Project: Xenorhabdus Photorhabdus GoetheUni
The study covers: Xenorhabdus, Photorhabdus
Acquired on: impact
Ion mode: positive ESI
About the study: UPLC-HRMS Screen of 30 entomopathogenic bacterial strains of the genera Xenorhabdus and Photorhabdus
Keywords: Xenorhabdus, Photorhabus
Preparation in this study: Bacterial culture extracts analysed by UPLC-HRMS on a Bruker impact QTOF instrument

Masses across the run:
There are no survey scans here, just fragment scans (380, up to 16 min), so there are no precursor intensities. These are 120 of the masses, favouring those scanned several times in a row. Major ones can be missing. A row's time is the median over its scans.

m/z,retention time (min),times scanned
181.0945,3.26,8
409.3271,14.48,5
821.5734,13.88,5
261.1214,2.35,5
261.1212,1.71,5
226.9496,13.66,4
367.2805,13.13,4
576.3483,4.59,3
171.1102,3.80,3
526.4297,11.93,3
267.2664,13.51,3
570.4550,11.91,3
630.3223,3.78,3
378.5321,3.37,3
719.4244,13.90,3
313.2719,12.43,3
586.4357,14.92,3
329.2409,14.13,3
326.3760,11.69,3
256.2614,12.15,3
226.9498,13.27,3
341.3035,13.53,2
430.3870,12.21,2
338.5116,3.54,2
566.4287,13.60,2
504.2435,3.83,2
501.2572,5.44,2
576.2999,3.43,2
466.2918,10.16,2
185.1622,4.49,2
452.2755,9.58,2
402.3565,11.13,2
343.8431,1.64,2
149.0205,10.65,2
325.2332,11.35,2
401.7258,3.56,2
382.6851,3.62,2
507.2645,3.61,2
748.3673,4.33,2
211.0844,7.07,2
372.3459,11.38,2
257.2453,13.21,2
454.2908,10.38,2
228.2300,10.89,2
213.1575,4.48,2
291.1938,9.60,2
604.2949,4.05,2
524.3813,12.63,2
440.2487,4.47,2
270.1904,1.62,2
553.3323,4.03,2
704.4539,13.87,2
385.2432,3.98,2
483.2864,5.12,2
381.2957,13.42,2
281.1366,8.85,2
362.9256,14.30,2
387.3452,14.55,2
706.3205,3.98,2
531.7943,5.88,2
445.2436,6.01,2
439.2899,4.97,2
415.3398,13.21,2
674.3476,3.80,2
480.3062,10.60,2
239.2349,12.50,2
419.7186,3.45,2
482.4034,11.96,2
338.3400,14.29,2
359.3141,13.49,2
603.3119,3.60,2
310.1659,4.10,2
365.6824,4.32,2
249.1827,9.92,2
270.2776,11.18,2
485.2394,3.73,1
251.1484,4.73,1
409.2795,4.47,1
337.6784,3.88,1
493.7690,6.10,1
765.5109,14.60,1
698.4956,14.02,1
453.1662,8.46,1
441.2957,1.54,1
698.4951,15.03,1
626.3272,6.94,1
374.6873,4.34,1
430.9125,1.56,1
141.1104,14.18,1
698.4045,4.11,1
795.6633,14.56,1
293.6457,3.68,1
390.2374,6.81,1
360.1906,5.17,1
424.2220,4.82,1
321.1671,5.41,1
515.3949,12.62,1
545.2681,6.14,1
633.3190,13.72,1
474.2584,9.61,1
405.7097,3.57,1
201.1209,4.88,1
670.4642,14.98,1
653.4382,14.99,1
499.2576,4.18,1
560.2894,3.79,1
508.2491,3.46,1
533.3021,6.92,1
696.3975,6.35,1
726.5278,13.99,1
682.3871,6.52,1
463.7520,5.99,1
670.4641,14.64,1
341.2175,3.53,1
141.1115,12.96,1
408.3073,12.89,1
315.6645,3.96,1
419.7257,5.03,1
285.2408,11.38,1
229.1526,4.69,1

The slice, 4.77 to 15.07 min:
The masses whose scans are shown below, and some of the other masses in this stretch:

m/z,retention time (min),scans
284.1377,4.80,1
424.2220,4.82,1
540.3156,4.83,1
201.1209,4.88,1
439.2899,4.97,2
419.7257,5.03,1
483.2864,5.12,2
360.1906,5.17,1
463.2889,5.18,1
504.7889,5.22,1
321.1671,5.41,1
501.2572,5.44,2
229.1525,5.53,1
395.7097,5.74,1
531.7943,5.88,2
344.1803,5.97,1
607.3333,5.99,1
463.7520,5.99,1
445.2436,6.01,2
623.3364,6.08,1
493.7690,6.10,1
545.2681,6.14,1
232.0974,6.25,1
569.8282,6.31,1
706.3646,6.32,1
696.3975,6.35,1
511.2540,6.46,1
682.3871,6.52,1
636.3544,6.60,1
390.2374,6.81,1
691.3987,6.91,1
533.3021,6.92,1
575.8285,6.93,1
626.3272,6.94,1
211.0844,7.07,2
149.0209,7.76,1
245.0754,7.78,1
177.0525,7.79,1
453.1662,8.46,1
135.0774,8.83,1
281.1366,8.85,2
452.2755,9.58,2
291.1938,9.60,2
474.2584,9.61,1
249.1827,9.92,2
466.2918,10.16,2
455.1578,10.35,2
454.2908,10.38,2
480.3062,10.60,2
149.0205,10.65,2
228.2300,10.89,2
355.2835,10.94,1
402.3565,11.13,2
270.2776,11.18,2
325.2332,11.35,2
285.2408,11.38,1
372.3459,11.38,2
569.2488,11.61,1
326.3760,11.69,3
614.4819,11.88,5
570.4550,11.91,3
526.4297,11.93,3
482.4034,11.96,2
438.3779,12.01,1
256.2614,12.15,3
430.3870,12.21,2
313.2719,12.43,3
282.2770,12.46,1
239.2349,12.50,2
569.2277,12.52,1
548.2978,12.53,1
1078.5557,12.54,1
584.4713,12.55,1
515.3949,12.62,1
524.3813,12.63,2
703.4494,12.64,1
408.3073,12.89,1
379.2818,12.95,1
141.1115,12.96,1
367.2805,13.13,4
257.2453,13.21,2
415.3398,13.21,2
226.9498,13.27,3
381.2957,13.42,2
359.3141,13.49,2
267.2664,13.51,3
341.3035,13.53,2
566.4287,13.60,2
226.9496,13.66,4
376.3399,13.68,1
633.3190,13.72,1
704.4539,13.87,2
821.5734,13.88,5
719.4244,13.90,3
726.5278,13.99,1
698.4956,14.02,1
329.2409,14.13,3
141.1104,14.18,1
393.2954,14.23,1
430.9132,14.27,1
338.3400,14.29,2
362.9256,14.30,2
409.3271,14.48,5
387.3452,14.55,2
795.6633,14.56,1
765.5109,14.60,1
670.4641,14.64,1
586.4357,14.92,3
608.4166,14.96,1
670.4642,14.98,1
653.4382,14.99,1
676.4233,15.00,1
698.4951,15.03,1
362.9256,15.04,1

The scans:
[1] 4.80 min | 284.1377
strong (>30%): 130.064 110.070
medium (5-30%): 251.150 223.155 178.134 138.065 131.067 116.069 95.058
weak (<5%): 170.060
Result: [M+H]+ of C16H17N3O2; probably cyclo(L-Trp-L-Pro), O=C1NC(Cc2c[nH]c3ccccc23)C(=O)N2CCCC12 or a near isomer. Class: Carboxylic acids and derivatives.
Peaks: 95.058: C5H7N2+ | 110.070: C5H8N3+ | 116.069: C5H10NO2+ | 130.064: C9H8N+ | 138.065: C6H8N3O+

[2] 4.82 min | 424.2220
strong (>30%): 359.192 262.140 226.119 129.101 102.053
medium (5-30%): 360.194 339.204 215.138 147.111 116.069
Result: Small ions: 116.069 C5H10NO2+, 102.053 C4H8NO2+. Formula candidates: C24H30N3O4+ 0.41. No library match.

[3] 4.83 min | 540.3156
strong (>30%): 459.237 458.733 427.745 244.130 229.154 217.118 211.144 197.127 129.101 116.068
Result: Small ions: 116.068 C5H10NO2+. Formula: undetermined. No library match.

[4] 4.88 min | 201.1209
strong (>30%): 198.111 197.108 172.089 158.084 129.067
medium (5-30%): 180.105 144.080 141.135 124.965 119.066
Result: Formula: undetermined. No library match.

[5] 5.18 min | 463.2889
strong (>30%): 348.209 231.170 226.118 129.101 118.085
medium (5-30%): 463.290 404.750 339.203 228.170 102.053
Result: Small ions: 118.085 C5H12NO2+, 102.053 C4H8NO2+. Formula: undetermined. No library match.

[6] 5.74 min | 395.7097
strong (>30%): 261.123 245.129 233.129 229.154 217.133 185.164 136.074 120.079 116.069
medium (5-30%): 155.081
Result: Small ions: 116.069 C5H10NO2+. Formula: undetermined. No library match.

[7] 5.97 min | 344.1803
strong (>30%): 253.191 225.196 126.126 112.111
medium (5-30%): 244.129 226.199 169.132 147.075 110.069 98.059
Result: Ion formula probably C15H26N3O6+. This spectrum alone may not be enough to confirm it.
Peaks: 98.059: C5H8NO+ | 110.069: C5H8N3+ | 112.111: C7H14N+ | 126.126: C8H16N+ | 147.075: C5H11N2O3+ | 169.132: C9H17N2O+ | 225.196: C13H25N2O+ | 244.129: C10H18N3O4+ | 253.191: C14H25N2O2+ (CHNO4 lost)

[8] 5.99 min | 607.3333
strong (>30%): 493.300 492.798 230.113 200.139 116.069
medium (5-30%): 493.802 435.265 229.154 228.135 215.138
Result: Small ions: 116.069 C5H10NO2+. Formula: undetermined. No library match.

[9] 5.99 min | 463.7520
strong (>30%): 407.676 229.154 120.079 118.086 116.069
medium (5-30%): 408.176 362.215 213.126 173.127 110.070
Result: Small ions: 118.086 C5H12NO2+, 116.069 C5H10NO2+. Formula: undetermined. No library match.

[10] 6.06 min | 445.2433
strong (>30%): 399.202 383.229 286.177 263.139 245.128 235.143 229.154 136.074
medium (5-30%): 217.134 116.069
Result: Neutral losses: C2H6O to 399.202. Small ions: 116.069 C5H10NO2+. Formula candidates: C23H33N4O5+ 0.09. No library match.

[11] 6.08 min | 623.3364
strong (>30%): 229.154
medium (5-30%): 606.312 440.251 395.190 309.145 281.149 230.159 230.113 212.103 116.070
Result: Likely formula C29H46N6O9 ([M+H]+, ion C29H47N6O9+).
Peaks: 116.070: C5H10NO2+ | 395.190: C18H27N4O6+ | 606.312: C29H44N5O9+ (NH3 lost)

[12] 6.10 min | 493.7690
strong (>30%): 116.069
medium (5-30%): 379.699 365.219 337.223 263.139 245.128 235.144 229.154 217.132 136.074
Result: Small ions: 116.069 C5H10NO2+. Formula: undetermined. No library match.

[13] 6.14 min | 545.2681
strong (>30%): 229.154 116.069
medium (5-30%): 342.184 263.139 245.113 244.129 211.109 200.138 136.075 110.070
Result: Neutral losses: C8H13NO5 to 342.184. Small ions: 116.069 C5H10NO2+. Formula: undetermined. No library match.

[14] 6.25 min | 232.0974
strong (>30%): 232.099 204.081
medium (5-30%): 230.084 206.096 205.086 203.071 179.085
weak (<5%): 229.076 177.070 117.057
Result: Formula candidates: C10H18NO3S+ 0.14. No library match.

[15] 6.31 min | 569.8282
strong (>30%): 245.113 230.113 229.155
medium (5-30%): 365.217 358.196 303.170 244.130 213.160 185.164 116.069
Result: Small ions: 116.069 C5H10NO2+. Formula: undetermined. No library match.

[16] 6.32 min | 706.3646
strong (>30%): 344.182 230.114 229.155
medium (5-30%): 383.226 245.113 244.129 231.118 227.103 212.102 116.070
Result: Small ions: 116.070 C5H10NO2+. Formula: undetermined. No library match.

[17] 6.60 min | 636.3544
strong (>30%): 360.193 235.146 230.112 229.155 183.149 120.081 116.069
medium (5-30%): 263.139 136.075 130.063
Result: Small ions: 116.069 C5H10NO2+. Formula: undetermined. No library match.

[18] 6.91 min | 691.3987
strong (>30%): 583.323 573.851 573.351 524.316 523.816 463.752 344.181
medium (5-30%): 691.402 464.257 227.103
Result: Formula: undetermined. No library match.

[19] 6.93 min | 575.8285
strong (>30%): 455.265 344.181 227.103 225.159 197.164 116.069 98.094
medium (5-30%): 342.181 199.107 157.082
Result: Small ions: 116.069 C5H10NO2+, 98.094 C6H12N+. Formula: undetermined. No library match.

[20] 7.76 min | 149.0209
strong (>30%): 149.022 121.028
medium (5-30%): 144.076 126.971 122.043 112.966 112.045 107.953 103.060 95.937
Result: Ion formula probably C8H5O3+. Possibly formed in the source. Some main peaks are unassigned, so the spectrum may be mixed.

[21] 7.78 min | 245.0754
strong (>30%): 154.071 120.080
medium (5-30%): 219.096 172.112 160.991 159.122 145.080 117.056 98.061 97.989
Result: Formula candidates: C9H13N2O6+ 0.15. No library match.

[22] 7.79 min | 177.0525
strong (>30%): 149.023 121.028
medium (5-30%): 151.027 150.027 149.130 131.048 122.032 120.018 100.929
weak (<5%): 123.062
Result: Likely formula C10H8O3 ([M+H]+, ion C10H9O3+). This scan alone may not settle the call.
Peaks: 121.028: C7H5O2+ (C3H4O lost) | 131.048: C9H7O+ (CH2O2 lost) | 149.023: C8H5O3+ (C2H4 lost)

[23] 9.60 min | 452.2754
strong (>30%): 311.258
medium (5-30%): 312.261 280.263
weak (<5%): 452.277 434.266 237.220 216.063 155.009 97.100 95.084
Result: Level 3: LPE 16:1 | C21H42NO7P | [M+H]+.
Peaks: 280.263: C18H34NO+ | 311.258: C19H35O3+ | 452.277: C21H43NO7P+ (precursor)

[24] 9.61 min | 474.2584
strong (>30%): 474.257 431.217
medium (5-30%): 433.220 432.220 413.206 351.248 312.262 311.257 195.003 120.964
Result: Elutes with scan 23, and together they fit one molecule, C21H42NO7P, as [M+H]+ there and [M+Na]+ here. Tentatively the lipid LPE 16:1 (C21H42NO7P, [M+Na]+).
Peaks: 311.257: C19H35O3+ | 351.248: C19H36NaO4+ | 413.206: C19H35NaO6P+ (C2H7NO lost) | 431.217: C19H37NaO7P+ (C2H5N lost) | 474.257: C21H42NNaO7P+ (precursor)

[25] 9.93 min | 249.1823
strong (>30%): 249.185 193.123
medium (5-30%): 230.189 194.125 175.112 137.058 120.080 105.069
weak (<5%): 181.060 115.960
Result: Formula candidates: C16H25O2+ 0.34. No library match.

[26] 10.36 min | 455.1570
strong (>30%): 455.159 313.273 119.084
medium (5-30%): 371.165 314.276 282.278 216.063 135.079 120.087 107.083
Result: Ion formula probably C19H27N4O7S+. This spectrum alone may not be enough to confirm it.

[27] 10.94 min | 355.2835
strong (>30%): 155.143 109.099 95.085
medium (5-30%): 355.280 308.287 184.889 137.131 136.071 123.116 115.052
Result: Ion formula probably C21H39O4+.
Peaks: 95.085: C7H11+ | 109.099: C8H13+ | 115.052: C9H7+ | 123.116: C9H15+ | 137.131: C10H17+ | 155.143: C10H19O+ | 355.280: C21H39O4+ (precursor)

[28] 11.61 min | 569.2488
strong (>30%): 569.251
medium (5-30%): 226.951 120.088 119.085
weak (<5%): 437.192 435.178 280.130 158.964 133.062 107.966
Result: Small ions: 119.085 C9H11+. Formula: undetermined. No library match.

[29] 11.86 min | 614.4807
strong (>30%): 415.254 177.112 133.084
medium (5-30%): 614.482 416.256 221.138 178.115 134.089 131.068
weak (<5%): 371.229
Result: Likely formula C31H64O10 ([M+NH4]+, ion C31H68NO10+).
Ranked candidates for C31H64O10 [M+NH4]+: 0.05 CCCCCCCCCCCCCOCCOCCOCCOCCOCCOCCOCCOCCOCCO | 0.05 CCCCCCCC(CCCCC)OCCOCCOCCOCCOCCOCCOCCOCCOCCO | 0.03 CCCCCCCCCCCC(C)OCCOCCOCCOCCOCCOCCOCCOCCOCCO (in silico) | 0.87 none of these
Peaks: 131.068: C6H11O3+ | 133.084: C6H13O3+ | 177.112: C8H17O4+ | 415.254: C18H39O10+ | 614.482: C31H68NO10+ (precursor)

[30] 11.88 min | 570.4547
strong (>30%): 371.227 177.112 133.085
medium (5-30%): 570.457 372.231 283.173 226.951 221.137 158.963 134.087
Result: Likely formula C29H60O9 ([M+NH4]+, ion C29H64NO9+). Class: Organooxygen compounds.
Ranked candidates for C29H60O9 [M+NH4]+: 0.27 CCCCCCCCCCCC(C)OCCOCCOCCOCCOCCOCCOCCOCCO | 0.18 CCCCCCCCCCCCCOCCOCCOCCOCCOCCOCCOCCOCCO | 0.55 none of these
Peaks: 133.085: C6H13O3+ | 177.112: C8H17O4+ | 221.137: C10H21O5+ | 283.173: C12H27O7+ | 371.227: C16H35O9+ | 570.457: C29H64NO9+ (precursor)

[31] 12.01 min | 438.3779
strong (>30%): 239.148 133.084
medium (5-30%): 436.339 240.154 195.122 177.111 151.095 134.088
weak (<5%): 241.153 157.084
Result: Likely formula C23H48O6 ([M+NH4]+, ion C23H52NO6+). Class: Organooxygen compounds.
Ranked candidates for C23H48O6 [M+NH4]+: 0.13 2-[2-[2-[2-(2-tridecoxyethoxy)ethoxy]ethoxy]ethoxy]ethanol, CCCCCCCCCCCCCOCCOCCOCCOCCOCCO | 0.12 CCCCCCCCCCCC(C)OCCOCCOCCOCCOCCO (in silico) | 0.75 none of these
Peaks: 151.095: C6H15O4+ | 195.122: C8H19O5+ | 239.148: C10H23O6+

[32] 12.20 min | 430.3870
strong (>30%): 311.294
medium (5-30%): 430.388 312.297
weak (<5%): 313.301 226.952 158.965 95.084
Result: Tentatively bis(2-hydroxyethyl)-methyl-(2-octadecanoyloxyethyl)azanium, CCCCCCCCCCCCCCCCCC(=O)OCC[N+](C)(CCO)CCO or a related isomer (C25H52NO4, [M]+).
Peaks: 311.294: C20H39O2+ | 430.388: C25H52NO4+ (precursor)

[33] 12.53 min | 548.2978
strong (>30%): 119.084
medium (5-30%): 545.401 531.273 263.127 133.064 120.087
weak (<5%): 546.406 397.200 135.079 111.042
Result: Formula candidates: C25H46N3O8S+ 0.15. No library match.

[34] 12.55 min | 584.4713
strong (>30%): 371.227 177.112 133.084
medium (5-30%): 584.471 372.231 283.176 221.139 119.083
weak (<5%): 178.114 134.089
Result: Ion formula probably C30H66NO9+. Class: Organooxygen compounds.
Ranked candidates for C30H62O9 [M+NH4]+: 0.47 CCCCCCCCCCCCCCOCCOCCOCCOCCOCCOCCOCCOCCO | 0.53 none of these
Peaks: 119.083: C9H11+ | 133.084: C6H13O3+ | 177.112: C8H17O4+ | 371.227: C16H35O9+ | 584.471: C30H66NO9+ (precursor)

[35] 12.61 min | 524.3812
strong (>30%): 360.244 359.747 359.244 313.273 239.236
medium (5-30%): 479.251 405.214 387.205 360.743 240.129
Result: Formula: undetermined. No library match.

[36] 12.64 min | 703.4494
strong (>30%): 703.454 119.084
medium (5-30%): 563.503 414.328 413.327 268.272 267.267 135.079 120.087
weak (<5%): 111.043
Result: Likely formula C42H64O7 ([M+Na]+, ion C42H64NaO7+). This ion alone may not settle the call.
Peaks: 111.043: C6H7O2+ | 119.084: C9H11+ | 135.079: C9H11O+ | 267.267: C18H35O+ | 413.327: C24H45O5+ | 703.454: C42H64NaO7+ (precursor)

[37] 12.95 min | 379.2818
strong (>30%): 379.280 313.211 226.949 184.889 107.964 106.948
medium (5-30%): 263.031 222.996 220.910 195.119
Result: Formula: undetermined. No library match.

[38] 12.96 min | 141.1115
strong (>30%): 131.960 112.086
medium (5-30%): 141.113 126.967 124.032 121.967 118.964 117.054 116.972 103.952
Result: Likely formula C6H12N4 ([M+H]+, ion C6H13N4+). Some main peaks are unassigned, so the spectrum may be mixed.

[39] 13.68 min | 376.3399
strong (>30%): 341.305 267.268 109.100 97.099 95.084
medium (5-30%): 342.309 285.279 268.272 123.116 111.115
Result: Likely formula C21H42O4 ([M+NH4]+, ion C21H46NO4+). Class: Glycerolipids.
Peaks: 95.084: C7H11+ | 97.099: C7H13+ | 109.100: C8H13+ | 111.115: C8H15+ | 123.116: C9H15+ | 267.268: C18H35O+ | 285.279: C18H37O2+ (C3H9NO2 lost) | 341.305: C21H41O3+ (H2O + NH3 lost)

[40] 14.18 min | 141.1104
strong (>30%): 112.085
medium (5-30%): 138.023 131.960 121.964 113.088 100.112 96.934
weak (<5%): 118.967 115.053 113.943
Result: Likely formula C6H12N4 ([M+H]+, ion C6H13N4+).
Ranked candidates for C6H12N4 [M+H]+: 0.42 Methenamine, C1N2CN3CN1CN(C2)C3 | 0.05 1,3,5-triazatricyclo[3.3.1.03,7]nonan-7-amine, NC12CN3CN(CN1C3)C2 | 0.03 1,3,5,7-tetrazatricyclo[5.1.1.13,5]decane, C1N2CN1CN1CN(C1)C2 | 0.50 none of these
Peaks: 112.085: C5H10N3+ (CH3N lost)

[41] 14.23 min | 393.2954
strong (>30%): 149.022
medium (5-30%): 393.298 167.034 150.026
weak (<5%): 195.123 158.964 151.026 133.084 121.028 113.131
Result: Likely formula C22H42O4 ([M+Na]+, ion C22H42NaO4+).

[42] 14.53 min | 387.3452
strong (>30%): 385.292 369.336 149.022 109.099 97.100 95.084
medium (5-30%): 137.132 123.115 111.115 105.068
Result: Tentatively the lipid MG 20:0 (C23H46O4, [M+H]+).
Peaks: 95.084: C7H11+ | 97.100: C7H13+ | 105.068: C8H9+ | 109.099: C8H13+ | 111.115: C8H15+ | 123.115: C9H15+ | 137.132: C10H17+ | 369.336: C23H45O3+ (H2O lost)

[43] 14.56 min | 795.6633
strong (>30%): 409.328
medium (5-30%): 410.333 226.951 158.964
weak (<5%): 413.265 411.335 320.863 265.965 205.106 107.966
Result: Appears at about the same time as scan 42, and the two masses fit one molecule, C23H46O4, as [M+H]+ there and [2M+Na]+ here. Tentatively the lipid MG 20:0 (C23H46O4, [2M+Na]+). This ion alone may not settle the call.

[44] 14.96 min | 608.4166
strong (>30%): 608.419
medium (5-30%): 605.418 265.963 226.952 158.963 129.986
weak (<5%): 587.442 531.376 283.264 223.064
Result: Ion formula probably C36H60NNaO3P+. This ion alone may not settle the call.

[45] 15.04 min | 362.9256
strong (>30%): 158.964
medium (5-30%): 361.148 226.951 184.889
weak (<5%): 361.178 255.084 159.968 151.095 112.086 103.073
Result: Likely salt cluster ion. This scan alone may not settle the call.

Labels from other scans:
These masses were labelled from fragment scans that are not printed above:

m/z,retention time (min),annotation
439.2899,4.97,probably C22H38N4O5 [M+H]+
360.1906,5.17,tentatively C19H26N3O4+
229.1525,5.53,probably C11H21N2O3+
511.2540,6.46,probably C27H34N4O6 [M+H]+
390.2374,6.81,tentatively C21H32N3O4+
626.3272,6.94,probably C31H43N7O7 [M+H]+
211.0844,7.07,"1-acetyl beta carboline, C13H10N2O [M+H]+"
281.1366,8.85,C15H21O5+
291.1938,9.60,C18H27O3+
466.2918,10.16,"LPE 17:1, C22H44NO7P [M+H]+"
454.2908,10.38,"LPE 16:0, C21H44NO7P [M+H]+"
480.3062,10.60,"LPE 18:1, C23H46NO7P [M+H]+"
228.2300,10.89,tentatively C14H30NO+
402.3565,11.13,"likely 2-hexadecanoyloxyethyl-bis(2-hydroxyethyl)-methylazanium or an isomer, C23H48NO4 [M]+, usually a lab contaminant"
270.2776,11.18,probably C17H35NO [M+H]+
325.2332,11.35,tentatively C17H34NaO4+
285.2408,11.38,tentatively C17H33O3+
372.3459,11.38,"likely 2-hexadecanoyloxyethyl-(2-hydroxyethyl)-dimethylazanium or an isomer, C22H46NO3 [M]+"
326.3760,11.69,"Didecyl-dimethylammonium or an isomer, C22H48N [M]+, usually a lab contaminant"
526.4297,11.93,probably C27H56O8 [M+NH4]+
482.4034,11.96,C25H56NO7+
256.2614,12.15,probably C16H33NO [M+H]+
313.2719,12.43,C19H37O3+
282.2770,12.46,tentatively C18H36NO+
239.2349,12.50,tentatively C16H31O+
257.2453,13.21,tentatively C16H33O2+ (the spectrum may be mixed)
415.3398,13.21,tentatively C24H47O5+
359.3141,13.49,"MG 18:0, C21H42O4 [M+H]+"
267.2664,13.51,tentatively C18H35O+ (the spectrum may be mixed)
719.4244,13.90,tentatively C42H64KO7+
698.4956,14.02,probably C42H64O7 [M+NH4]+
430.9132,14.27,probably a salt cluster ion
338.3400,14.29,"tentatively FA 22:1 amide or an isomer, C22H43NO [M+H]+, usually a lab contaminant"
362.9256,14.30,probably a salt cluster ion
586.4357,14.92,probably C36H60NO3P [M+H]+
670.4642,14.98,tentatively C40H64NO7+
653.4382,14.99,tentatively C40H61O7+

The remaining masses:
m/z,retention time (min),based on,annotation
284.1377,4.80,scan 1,"likely cyclo(L-Trp-L-Pro) or an isomer, C16H17N3O2 [M+H]+"
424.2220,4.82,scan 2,unassigned
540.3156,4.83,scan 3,unassigned
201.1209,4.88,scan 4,unassigned
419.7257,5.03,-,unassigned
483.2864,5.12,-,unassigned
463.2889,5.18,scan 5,unassigned
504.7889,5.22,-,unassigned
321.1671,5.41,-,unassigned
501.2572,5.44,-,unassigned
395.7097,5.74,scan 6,unassigned
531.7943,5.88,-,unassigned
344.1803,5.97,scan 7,tentatively C15H26N3O6+
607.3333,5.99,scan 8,unassigned
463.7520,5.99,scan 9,unassigned
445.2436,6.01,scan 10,unassigned
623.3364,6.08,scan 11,probably C29H46N6O9 [M+H]+
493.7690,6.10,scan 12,unassigned
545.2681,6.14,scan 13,unassigned
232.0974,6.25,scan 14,unassigned
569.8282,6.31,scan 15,unassigned
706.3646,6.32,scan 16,unassigned
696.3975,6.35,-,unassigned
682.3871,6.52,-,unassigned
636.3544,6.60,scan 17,unassigned
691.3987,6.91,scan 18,unassigned
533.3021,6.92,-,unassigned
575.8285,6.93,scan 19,unassigned
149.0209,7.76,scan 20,tentatively C8H5O3+ (the spectrum may be mixed)
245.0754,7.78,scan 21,unassigned
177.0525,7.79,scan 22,probably C10H8O3 [M+H]+
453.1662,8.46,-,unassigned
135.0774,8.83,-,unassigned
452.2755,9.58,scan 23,"LPE 16:1, C21H42NO7P [M+H]+"
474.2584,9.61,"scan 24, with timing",probably [M+Na]+ of the molecule that gives 452.2755 (LPE 16:1)
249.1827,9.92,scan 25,unassigned
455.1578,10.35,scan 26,tentatively C19H27N4O7S+
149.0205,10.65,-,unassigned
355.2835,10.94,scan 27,tentatively C21H39O4+
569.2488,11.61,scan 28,unassigned
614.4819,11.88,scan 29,probably C31H64O10 [M+NH4]+
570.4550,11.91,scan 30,probably C29H60O9 [M+NH4]+
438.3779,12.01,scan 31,probably C23H48O6 [M+NH4]+
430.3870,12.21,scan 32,"tentatively bis(2-hydroxyethyl)-methyl-(2-octadecanoyloxyethyl)azanium or an isomer, C25H52NO4 [M]+, usually a lab contaminant"
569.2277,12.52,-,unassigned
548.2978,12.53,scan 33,unassigned
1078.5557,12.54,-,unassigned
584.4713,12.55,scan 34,tentatively C30H66NO9+
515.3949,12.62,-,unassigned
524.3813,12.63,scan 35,unassigned
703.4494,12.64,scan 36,probably C42H64O7 [M+Na]+
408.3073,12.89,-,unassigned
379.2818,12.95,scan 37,unassigned
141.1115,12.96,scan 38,probably C6H12N4 [M+H]+ (the spectrum may be mixed)
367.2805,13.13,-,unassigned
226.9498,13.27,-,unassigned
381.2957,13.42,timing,probably [M+Na]+ of the molecule that gives 359.3141 (MG 18:0)
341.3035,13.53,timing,probably [M+H-H2O]+ of the molecule that gives 359.3141 (MG 18:0)
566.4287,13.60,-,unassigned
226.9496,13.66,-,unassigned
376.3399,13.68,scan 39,probably C21H42O4 [M+NH4]+
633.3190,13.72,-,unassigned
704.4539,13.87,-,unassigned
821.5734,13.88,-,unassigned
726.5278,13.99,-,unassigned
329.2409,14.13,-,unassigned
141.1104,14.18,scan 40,probably C6H12N4 [M+H]+
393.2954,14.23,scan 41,probably C22H42O4 [M+Na]+
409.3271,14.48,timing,probably [M+Na]+ of the molecule that gives 387.3452 (tentatively MG 20:0)
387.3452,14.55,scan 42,"tentatively MG 20:0, C23H46O4 [M+H]+"
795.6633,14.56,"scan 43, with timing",probably [2M+Na]+ of the molecule that gives 387.3452 (tentatively MG 20:0)
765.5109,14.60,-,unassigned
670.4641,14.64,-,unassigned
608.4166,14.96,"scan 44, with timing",probably [M+Na]+ of the molecule that gives 586.4357 (C36H60NO3P)
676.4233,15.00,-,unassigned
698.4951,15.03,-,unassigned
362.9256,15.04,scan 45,probably a salt cluster ion

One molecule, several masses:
- At 9.58 min, 2 masses probably come from one molecule, LPE 16:1 (C21H42NO7P): 452.2755 [M+H]+ and 474.2584 [M+Na]+.
- At 13.49 min, 3 masses probably come from one molecule, MG 18:0 (C21H42O4): 359.3141 [M+H]+, 381.2957 [M+Na]+ and 341.3035 [M+H-H2O]+.
- At 14.55 min, 3 masses probably come from one molecule, tentatively MG 20:0 (C23H46O4): 387.3452 [M+H]+, 409.3271 [M+Na]+ and 795.6633 [2M+Na]+.
- At 14.92 min, 2 masses probably come from one molecule, C36H60NO3P: 586.4357 [M+H]+ and 608.4166 [M+Na]+.